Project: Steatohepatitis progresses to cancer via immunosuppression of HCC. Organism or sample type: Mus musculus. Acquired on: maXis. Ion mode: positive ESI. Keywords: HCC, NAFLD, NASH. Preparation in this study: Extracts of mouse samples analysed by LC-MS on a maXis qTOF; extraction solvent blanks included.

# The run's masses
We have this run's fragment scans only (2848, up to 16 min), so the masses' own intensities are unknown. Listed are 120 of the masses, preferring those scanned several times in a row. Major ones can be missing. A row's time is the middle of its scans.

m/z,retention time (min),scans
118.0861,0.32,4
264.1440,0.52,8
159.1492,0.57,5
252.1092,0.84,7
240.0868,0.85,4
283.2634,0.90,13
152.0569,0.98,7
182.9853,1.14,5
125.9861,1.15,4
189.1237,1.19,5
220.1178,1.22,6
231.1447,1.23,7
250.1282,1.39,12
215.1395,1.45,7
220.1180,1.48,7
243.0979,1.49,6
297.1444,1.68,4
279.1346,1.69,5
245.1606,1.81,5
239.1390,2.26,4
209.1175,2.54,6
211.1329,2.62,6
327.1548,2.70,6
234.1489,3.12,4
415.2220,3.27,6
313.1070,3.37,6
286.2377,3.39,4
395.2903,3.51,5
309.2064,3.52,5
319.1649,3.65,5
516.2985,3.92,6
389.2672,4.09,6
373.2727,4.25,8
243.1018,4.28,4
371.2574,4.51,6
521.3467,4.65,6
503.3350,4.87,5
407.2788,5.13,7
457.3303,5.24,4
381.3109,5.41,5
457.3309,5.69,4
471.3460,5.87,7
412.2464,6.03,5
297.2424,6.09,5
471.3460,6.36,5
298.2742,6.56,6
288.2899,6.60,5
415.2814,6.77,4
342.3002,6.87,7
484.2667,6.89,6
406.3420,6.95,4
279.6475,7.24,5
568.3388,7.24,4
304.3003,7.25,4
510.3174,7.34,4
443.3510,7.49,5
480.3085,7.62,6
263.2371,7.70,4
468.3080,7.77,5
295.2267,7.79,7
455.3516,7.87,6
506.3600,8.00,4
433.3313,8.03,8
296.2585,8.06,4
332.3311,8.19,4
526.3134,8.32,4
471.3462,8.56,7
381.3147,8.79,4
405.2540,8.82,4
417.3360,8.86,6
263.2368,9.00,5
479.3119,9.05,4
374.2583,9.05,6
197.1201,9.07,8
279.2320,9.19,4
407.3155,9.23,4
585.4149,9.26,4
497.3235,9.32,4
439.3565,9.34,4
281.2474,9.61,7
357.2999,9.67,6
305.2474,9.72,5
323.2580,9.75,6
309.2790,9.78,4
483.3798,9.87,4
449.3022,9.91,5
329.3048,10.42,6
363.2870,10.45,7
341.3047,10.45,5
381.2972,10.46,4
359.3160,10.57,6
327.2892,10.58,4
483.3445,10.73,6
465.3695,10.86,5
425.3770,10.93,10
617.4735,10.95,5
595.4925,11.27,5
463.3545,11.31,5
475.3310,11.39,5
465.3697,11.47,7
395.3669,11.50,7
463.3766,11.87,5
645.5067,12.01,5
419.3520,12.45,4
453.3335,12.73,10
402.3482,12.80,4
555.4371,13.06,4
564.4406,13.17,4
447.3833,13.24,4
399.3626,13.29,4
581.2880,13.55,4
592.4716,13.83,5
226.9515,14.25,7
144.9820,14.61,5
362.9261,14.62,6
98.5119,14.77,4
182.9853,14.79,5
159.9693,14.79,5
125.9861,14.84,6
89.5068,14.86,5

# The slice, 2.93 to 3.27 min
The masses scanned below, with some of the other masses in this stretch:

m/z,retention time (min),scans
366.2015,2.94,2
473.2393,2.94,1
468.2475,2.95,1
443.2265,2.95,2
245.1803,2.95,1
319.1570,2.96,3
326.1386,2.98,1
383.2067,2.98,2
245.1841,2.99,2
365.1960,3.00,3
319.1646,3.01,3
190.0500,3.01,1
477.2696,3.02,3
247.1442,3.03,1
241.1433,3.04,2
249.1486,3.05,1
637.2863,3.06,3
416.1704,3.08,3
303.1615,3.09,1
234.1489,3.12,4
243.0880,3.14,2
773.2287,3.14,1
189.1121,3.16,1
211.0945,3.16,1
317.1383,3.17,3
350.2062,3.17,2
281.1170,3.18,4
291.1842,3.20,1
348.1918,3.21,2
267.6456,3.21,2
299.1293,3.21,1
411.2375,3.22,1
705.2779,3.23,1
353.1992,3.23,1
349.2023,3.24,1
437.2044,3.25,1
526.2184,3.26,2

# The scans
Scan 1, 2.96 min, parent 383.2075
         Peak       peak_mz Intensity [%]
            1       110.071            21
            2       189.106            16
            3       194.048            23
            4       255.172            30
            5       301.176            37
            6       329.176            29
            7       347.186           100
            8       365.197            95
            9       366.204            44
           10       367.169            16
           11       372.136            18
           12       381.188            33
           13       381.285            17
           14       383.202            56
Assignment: Mass differences fit H2O to 365.197, 2 H2O to 347.186, 3 H2O to 329.176.

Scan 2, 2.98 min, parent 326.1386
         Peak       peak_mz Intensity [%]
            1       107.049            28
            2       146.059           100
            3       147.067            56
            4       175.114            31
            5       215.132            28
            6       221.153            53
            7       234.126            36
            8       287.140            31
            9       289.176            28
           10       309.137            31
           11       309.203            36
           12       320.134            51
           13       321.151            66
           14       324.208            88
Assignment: Likely formula C19H19NO4 ([M+H]+, ion C19H20NO4+).

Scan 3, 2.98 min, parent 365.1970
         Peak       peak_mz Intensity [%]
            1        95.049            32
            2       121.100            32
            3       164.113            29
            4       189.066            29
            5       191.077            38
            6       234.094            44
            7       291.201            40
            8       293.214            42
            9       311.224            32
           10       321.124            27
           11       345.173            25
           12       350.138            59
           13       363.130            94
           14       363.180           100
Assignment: No confident match or formula.

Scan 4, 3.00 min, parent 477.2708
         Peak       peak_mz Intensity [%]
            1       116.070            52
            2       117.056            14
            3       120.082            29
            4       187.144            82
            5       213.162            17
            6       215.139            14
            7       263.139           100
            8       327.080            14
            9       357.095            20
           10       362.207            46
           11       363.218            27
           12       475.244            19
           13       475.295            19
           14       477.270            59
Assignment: Best ion formula, uncertain: C24H37N4O6+. Confidence 0.84.
Chance of each structure for C24H36N4O6 [M+H]+:
- CC(C)CC(NC(=O)C(N)C(C)O)C(=O)NC(Cc1ccccc1)C(=O)N1CCCC1C(=O)O (in silico), p=4%
- CCC(C)C(NC(=O)C(N)C(C)O)C(=O)NC(Cc1ccccc1)C(=O)N1CCCC1C(=O)O (in silico), p=4%
- CNCCCCC(NC(=O)C(C)O)C(=O)NC(Cc1ccccc1)C(=O)N1CCCC1C(=O)O (in silico), p=4%
- not listed, p=88%
Assigned peaks:
- m/z 116.070 C5H10NO2+
- m/z 120.082 C8H10N+
- m/z 187.144 C9H19N2O2+
- m/z 215.139 C10H19N2O3+
- m/z 263.139 C14H19N2O3+
- m/z 362.207 C19H28N3O4+
- m/z 477.270 precursor

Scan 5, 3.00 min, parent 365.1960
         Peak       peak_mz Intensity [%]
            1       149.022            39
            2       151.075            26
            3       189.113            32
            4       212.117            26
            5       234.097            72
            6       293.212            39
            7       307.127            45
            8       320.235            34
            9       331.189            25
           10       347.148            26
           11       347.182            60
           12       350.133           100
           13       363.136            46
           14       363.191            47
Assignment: Best ion formula, uncertain: C20H29O6+. Some main peaks are unassigned, so the spectrum may be mixed.

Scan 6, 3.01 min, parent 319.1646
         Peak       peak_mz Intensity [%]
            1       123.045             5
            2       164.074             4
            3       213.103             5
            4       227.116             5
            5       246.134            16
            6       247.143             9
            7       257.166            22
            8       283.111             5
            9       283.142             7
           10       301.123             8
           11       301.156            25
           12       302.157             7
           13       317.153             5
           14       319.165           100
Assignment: Best ion formula, uncertain: C17H23N2O4+.

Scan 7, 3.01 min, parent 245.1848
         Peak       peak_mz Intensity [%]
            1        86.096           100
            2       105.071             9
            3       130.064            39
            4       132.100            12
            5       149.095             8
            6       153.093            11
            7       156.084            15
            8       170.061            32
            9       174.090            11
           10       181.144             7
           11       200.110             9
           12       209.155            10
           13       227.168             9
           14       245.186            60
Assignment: Tentatively Leucylleucine, CC(C)CC(N)C(=O)NC(CC(C)C)C(=O)O or a related isomer (C12H24N2O3, [M+H]+). A better scan would help confirm this. Confidence 0.51.
Chance of each structure for C12H24N2O3 [M+H]+:
- Leucylleucine, CC(C)CC(N)C(=O)NC(CC(C)C)C(=O)O, p=8%
- H-Leu-Ile-OH, CCC(C)C(NC(=O)C(N)CC(C)C)C(=O)O, p=3%
- 2-[[(2S)-2-amino-4-methylpentanoyl]amino]hexanoic acid, CCCCC(NC(=O)C(N)CC(C)C)C(=O)O, p=3%
- not listed, p=86%
Assigned peaks:
- m/z 86.096 C5H12N+
- m/z 130.064 C9H8N+
- m/z 149.095 C10H13O+
- m/z 245.186 precursor

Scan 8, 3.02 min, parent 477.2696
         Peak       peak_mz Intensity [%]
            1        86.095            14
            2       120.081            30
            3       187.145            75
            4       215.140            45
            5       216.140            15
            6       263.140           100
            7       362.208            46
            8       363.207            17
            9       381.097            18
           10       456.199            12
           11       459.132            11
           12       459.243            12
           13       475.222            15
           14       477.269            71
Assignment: Best ion formula, uncertain: C24H37N4O6+. Confidence 0.58.
Assigned peaks:
- m/z 120.081 C8H10N+
- m/z 187.145 C9H19N2O2+
- m/z 263.140 C14H19N2O3+
- m/z 363.207 C23H27N2O2+
- m/z 477.269 precursor

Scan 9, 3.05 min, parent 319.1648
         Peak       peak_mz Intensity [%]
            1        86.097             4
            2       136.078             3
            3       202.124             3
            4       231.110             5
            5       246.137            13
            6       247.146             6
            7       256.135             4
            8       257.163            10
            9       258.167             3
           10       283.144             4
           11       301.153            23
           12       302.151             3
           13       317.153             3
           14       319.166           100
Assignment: Likely formula C17H22N2O4 ([M+H]+, ion C17H23N2O4+).

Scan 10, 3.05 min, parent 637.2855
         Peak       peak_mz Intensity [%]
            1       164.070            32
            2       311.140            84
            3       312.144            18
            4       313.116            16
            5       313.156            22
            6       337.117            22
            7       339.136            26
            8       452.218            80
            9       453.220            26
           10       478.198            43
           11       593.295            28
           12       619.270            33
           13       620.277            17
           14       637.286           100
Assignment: Likely formula C33H40N4O9 ([M+H]+, ion C33H41N4O9+). Confidence 0.91.
Chance of each structure for C33H40N4O9 [M+H]+:
- CC1=C(CCC(=O)O)C(=Cc2[nH]c(CC3NC(=O)C(C(O)CO)=C3C)c(C)c2CCC(=O)O)N=C1C=C1NC(=O)C(C)=C1CCO (in silico), p=6%
- Cc1c(C=O)[nH]c(Cc2[nH]c3c(c2C)C(=O)C(C(=O)O)C3c2[nH]c(CC3NC(=O)C(CO)C3C)c(C)c2CCC(=O)O)c1CCO (in silico), p=4%
- not listed, p=90%
Assigned peaks:
- m/z 164.070 C9H10NO2+
- m/z 311.140 C18H19N2O3+
- m/z 313.116 C14H19NO7+•
- m/z 313.156 C18H21N2O3+
- m/z 337.117 C19H17N2O4+
- m/z 339.136 C22H17N3O+•
- m/z 452.218 C25H30N3O5+
- m/z 478.198 C26H28N3O6+
- m/z 593.295 C32H41N4O7+ (CO2 lost)
- m/z 637.286 precursor

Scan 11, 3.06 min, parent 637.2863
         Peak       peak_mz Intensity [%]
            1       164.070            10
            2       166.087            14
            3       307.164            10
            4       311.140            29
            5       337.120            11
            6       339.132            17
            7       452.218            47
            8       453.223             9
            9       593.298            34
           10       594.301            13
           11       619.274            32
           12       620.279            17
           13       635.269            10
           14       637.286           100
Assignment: Likely formula C33H40N4O9 ([M+H]+, ion C33H41N4O9+). Confidence 0.89.
Chance of each structure for C33H40N4O9 [M+H]+:
- CC1=C(CCC(=O)O)C(=Cc2[nH]c(CC3NC(=O)C(C(O)CO)=C3C)c(C)c2CCC(=O)O)N=C1C=C1NC(=O)C(C)=C1CCO (in silico), p=6%
- Cc1c(C=O)[nH]c(Cc2[nH]c3c(c2C)C(=O)C(C(=O)O)C3c2[nH]c(CC3NC(=O)C(CO)C3C)c(C)c2CCC(=O)O)c1CCO (in silico), p=4%
- not listed, p=90%
Assigned peaks:
- m/z 164.070 C9H10NO2+
- m/z 166.087 C9H12NO2+
- m/z 307.164 C16H23N2O4+
- m/z 311.140 C18H19N2O3+
- m/z 337.120 C19H17N2O4+
- m/z 339.132 C19H19N2O4+
- m/z 452.218 C25H30N3O5+
- m/z 593.298 C32H41N4O7+ (CO2 lost)
- m/z 619.274 C33H39N4O8+ (H2O lost)
- m/z 637.286 precursor

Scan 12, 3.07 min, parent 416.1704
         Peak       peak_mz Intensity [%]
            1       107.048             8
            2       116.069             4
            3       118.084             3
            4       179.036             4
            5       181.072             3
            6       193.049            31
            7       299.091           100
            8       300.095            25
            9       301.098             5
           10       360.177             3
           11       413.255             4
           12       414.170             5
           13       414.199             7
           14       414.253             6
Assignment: Best ion formula, uncertain: C22H26NO7+. A better scan would help confirm this. Confidence 0.88.
Assigned peaks:
- m/z 107.048 C7H7O+
- m/z 193.049 C10H9O4+
- m/z 299.091 C17H15O5+

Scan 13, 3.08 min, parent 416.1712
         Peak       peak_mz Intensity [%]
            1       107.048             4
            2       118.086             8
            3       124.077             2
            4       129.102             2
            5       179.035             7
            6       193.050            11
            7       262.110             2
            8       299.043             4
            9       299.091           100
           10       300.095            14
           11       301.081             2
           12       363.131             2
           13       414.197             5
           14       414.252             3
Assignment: The ion is C22H26NO7+. Confidence 0.90.
Assigned peaks:
- m/z 118.086 C5H12NO2+
- m/z 193.050 C10H9O4+
- m/z 299.091 C17H15O5+

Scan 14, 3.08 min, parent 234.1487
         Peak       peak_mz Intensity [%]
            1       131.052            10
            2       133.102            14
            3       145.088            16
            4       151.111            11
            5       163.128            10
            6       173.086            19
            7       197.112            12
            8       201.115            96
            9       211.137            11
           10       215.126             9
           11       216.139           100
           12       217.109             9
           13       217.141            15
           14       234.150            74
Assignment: Small ions: 133.102 C10H13+.

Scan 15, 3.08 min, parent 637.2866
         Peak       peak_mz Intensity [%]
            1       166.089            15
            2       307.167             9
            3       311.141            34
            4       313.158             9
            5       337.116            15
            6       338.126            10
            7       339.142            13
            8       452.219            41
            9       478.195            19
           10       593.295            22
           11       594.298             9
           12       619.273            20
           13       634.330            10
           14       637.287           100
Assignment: Likely formula C33H40N4O9 ([M+H]+, ion C33H41N4O9+). A better scan would help confirm this. Confidence 0.87.
Assigned peaks:
- m/z 307.167 C19H21N3O+•
- m/z 311.141 C21H17N3+•
- m/z 313.158 C23H21O+
- m/z 337.116 C16H19NO7+•
- m/z 338.126 C19H18N2O4+•
- m/z 339.142 C15H21N3O6+•
- m/z 478.195 C23H30N2O9+•
- m/z 593.295 C32H41N4O7+ (CO2 lost)
- m/z 637.287 precursor

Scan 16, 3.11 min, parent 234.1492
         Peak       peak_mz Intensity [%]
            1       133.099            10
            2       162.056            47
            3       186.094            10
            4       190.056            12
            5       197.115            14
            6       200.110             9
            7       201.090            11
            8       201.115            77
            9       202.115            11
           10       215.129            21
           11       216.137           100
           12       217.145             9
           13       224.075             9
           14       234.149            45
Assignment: The ion is C14H20NO2+.

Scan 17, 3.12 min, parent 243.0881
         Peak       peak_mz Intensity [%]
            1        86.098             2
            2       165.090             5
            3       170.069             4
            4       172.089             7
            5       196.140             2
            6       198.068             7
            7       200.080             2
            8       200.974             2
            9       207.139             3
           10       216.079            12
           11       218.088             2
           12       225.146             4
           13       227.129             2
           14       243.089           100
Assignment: Best ion formula, uncertain: C12H11N4O2+.

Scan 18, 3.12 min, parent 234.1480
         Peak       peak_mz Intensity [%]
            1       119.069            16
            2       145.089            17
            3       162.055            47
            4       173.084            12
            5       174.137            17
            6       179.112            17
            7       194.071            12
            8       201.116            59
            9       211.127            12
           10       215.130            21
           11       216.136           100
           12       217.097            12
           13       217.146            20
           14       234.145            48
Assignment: The ion is C14H20NO2+. A better scan would help confirm this.

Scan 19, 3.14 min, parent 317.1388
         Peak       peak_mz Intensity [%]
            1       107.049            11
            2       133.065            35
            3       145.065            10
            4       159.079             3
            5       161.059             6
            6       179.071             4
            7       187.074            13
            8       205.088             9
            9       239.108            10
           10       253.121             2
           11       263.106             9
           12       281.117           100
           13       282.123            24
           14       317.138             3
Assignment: The ion is C18H21O5+. Another ion of the same compound would help confirm this. Confidence 0.94.
Assigned peaks:
- m/z 107.049 C7H7O+
- m/z 133.065 C9H9O+
- m/z 145.065 C10H9O+
- m/z 161.059 C10H9O2+
- m/z 179.071 C10H11O3+
- m/z 263.106 C18H15O2+ (3 H2O lost)
- m/z 281.117 C18H17O3+ (2 H2O lost)
- m/z 317.138 precursor

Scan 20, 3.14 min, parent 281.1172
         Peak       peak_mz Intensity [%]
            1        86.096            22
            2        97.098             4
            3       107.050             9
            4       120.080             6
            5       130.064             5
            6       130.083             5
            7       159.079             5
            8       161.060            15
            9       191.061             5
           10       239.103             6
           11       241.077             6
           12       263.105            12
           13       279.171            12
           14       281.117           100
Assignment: Mass differences fit H2O to 263.105. Small ions: 120.080 C8H10N+.

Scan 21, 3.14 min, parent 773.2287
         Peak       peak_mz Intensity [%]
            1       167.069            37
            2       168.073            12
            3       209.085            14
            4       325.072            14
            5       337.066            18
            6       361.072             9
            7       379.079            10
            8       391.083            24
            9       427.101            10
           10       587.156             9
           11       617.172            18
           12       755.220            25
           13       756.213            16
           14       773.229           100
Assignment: Best ion formula, uncertain: C37H41O18+. Confidence 0.87.
Assigned peaks:
- m/z 167.069 C9H11O3+
- m/z 391.083 C22H15O7+
- m/z 427.101 C22H19O9+
- m/z 617.172 C26H33O17+
- m/z 755.220 C37H39O17+ (H2O lost)
- m/z 773.229 precursor

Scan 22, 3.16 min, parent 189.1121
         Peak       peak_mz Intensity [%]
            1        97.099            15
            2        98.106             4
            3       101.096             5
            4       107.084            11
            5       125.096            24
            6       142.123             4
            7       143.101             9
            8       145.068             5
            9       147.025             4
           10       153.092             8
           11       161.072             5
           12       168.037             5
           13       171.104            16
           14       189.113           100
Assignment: [M+H]+ of C9H16O4; best candidate, uncertain: Azelaic acid, O=C(O)CCCCCCCC(=O)O.

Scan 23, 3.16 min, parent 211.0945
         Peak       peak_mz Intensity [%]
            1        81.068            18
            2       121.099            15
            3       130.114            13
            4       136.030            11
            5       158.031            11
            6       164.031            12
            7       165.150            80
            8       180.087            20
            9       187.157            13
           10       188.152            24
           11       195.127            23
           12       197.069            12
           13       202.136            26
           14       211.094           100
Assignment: Appears at about the same time as scan 22, and together they fit one molecule, C9H16O4, as [M+H]+ there and [M+Na]+ here. So this ion is probably C9H16NaO4+.

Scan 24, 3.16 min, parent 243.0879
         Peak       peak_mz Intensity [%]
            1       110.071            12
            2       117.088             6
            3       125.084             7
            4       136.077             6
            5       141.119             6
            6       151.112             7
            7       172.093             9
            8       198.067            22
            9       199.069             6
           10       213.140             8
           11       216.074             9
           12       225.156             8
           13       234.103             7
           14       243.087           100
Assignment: Best ion formula, uncertain: C12H11N4O2+. A better scan would help confirm this.

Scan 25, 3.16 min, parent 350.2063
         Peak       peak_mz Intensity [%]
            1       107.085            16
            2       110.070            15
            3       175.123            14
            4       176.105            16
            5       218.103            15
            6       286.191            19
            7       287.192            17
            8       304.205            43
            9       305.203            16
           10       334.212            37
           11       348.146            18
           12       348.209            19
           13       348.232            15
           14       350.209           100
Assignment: Best ion formula, uncertain: C18H28N3O4+. A better scan would help confirm this.

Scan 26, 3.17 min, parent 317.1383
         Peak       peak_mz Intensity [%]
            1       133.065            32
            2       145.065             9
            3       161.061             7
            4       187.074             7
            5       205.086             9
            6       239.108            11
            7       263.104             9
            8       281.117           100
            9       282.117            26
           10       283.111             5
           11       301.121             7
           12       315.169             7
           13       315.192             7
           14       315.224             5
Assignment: The ion is C18H21O5+. Another ion of the same compound would help confirm this. Confidence 0.94.
Assigned peaks:
- m/z 133.065 C9H9O+
- m/z 145.065 C10H9O+
- m/z 187.074 C12H11O2+
- m/z 205.086 C12H13O3+
- m/z 281.117 C18H17O3+ (2 H2O lost)

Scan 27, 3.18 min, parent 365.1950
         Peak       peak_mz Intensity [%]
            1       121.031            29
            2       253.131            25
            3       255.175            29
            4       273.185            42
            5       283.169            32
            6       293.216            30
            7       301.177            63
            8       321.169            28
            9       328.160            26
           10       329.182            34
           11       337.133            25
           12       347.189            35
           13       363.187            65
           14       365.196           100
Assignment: Best ion formula, uncertain: C20H29O6+. Some main peaks are unassigned, so the spectrum may be mixed.

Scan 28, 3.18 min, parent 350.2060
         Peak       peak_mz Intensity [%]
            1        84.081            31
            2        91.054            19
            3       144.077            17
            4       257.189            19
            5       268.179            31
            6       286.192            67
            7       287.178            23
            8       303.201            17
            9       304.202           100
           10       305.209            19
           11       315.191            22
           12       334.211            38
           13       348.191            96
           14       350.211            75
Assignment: Candidate ion formulas, none certain: C18H28N3O4+, score 0.26. Small ions: 91.054 C7H7+, 84.081 C5H10N+.

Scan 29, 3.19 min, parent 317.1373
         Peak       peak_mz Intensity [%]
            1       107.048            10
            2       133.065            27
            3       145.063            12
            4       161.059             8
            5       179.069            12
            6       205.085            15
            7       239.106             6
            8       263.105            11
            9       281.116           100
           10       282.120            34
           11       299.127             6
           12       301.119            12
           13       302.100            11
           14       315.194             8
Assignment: Best ion formula, uncertain: C18H21O5+. A better scan would help confirm this. Confidence 0.86.
Assigned peaks:
- m/z 133.065 C9H9O+
- m/z 161.059 C10H9O2+
- m/z 179.069 C10H11O3+
- m/z 239.106 C16H15O2+ (C2H6O3 lost)
- m/z 263.105 C18H15O2+ (3 H2O lost)
- m/z 281.116 C18H17O3+ (2 H2O lost)
- m/z 299.127 C18H19O4+ (H2O lost)

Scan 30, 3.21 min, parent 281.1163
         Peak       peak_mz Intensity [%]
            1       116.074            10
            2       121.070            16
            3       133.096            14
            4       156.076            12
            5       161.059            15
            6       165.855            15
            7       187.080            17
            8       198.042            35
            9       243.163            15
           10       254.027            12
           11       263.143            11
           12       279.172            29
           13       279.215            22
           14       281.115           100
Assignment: Small ions: 133.096 C5H13N2O2+.

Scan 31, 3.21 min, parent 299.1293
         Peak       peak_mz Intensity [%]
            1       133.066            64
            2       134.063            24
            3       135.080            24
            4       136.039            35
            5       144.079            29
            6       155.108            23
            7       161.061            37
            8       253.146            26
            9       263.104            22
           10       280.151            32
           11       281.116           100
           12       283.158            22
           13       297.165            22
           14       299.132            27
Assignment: The ion is C18H19O4+. A better scan would help confirm this.

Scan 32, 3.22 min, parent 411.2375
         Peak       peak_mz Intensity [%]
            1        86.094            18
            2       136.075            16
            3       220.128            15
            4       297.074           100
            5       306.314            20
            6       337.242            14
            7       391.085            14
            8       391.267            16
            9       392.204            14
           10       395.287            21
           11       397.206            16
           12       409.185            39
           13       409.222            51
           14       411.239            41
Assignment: No annotation.

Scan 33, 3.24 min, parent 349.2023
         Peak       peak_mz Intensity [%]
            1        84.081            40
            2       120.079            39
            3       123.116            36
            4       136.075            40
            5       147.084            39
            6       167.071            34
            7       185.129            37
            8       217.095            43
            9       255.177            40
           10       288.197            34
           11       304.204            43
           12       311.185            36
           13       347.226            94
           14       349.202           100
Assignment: Small ions: 123.116 C9H15+, 84.081 C5H10N+.

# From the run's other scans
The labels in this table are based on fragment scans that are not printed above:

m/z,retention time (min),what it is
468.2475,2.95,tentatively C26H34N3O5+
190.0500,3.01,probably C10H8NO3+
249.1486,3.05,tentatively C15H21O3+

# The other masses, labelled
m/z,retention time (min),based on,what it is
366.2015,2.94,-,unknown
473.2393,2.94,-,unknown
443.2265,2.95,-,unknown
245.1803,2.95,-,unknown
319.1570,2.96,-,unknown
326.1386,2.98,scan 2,probably C19H19NO4 [M+H]+
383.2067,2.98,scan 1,unknown
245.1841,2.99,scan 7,"tentatively Leucylleucine or an isomer, C12H24N2O3 [M+H]+"
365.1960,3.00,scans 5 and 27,tentatively C20H29O6+ (the spectrum may be mixed)
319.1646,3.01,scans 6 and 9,probably C17H22N2O4 [M+H]+
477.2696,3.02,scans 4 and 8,tentatively C24H37N4O6+
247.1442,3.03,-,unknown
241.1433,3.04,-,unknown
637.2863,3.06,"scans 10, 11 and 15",probably C33H40N4O9 [M+H]+
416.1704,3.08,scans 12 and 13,tentatively C22H26NO7+
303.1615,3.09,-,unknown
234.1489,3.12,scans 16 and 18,probably C14H20NO2+
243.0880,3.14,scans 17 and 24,tentatively C12H11N4O2+
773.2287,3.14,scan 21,tentatively C37H41O18+
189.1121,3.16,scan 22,"tentatively Azelaic acid, C9H16O4 [M+H]+"
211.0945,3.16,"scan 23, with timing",probably [M+Na]+ of the molecule that gives 189.1121 (tentatively Azelaic acid)
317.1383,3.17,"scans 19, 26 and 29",probably C18H21O5+
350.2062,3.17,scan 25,tentatively C18H28N3O4+
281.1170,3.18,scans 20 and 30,unknown
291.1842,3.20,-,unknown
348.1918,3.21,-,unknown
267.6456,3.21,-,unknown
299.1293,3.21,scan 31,probably C18H19O4+
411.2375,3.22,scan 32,unknown
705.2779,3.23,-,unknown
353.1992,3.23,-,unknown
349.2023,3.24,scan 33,unknown
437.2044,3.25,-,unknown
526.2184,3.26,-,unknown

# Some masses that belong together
- At 3.16 min, 2 masses probably come from one molecule, tentatively Azelaic acid (C9H16O4): 189.1121 [M+H]+ and 211.0945 [M+Na]+.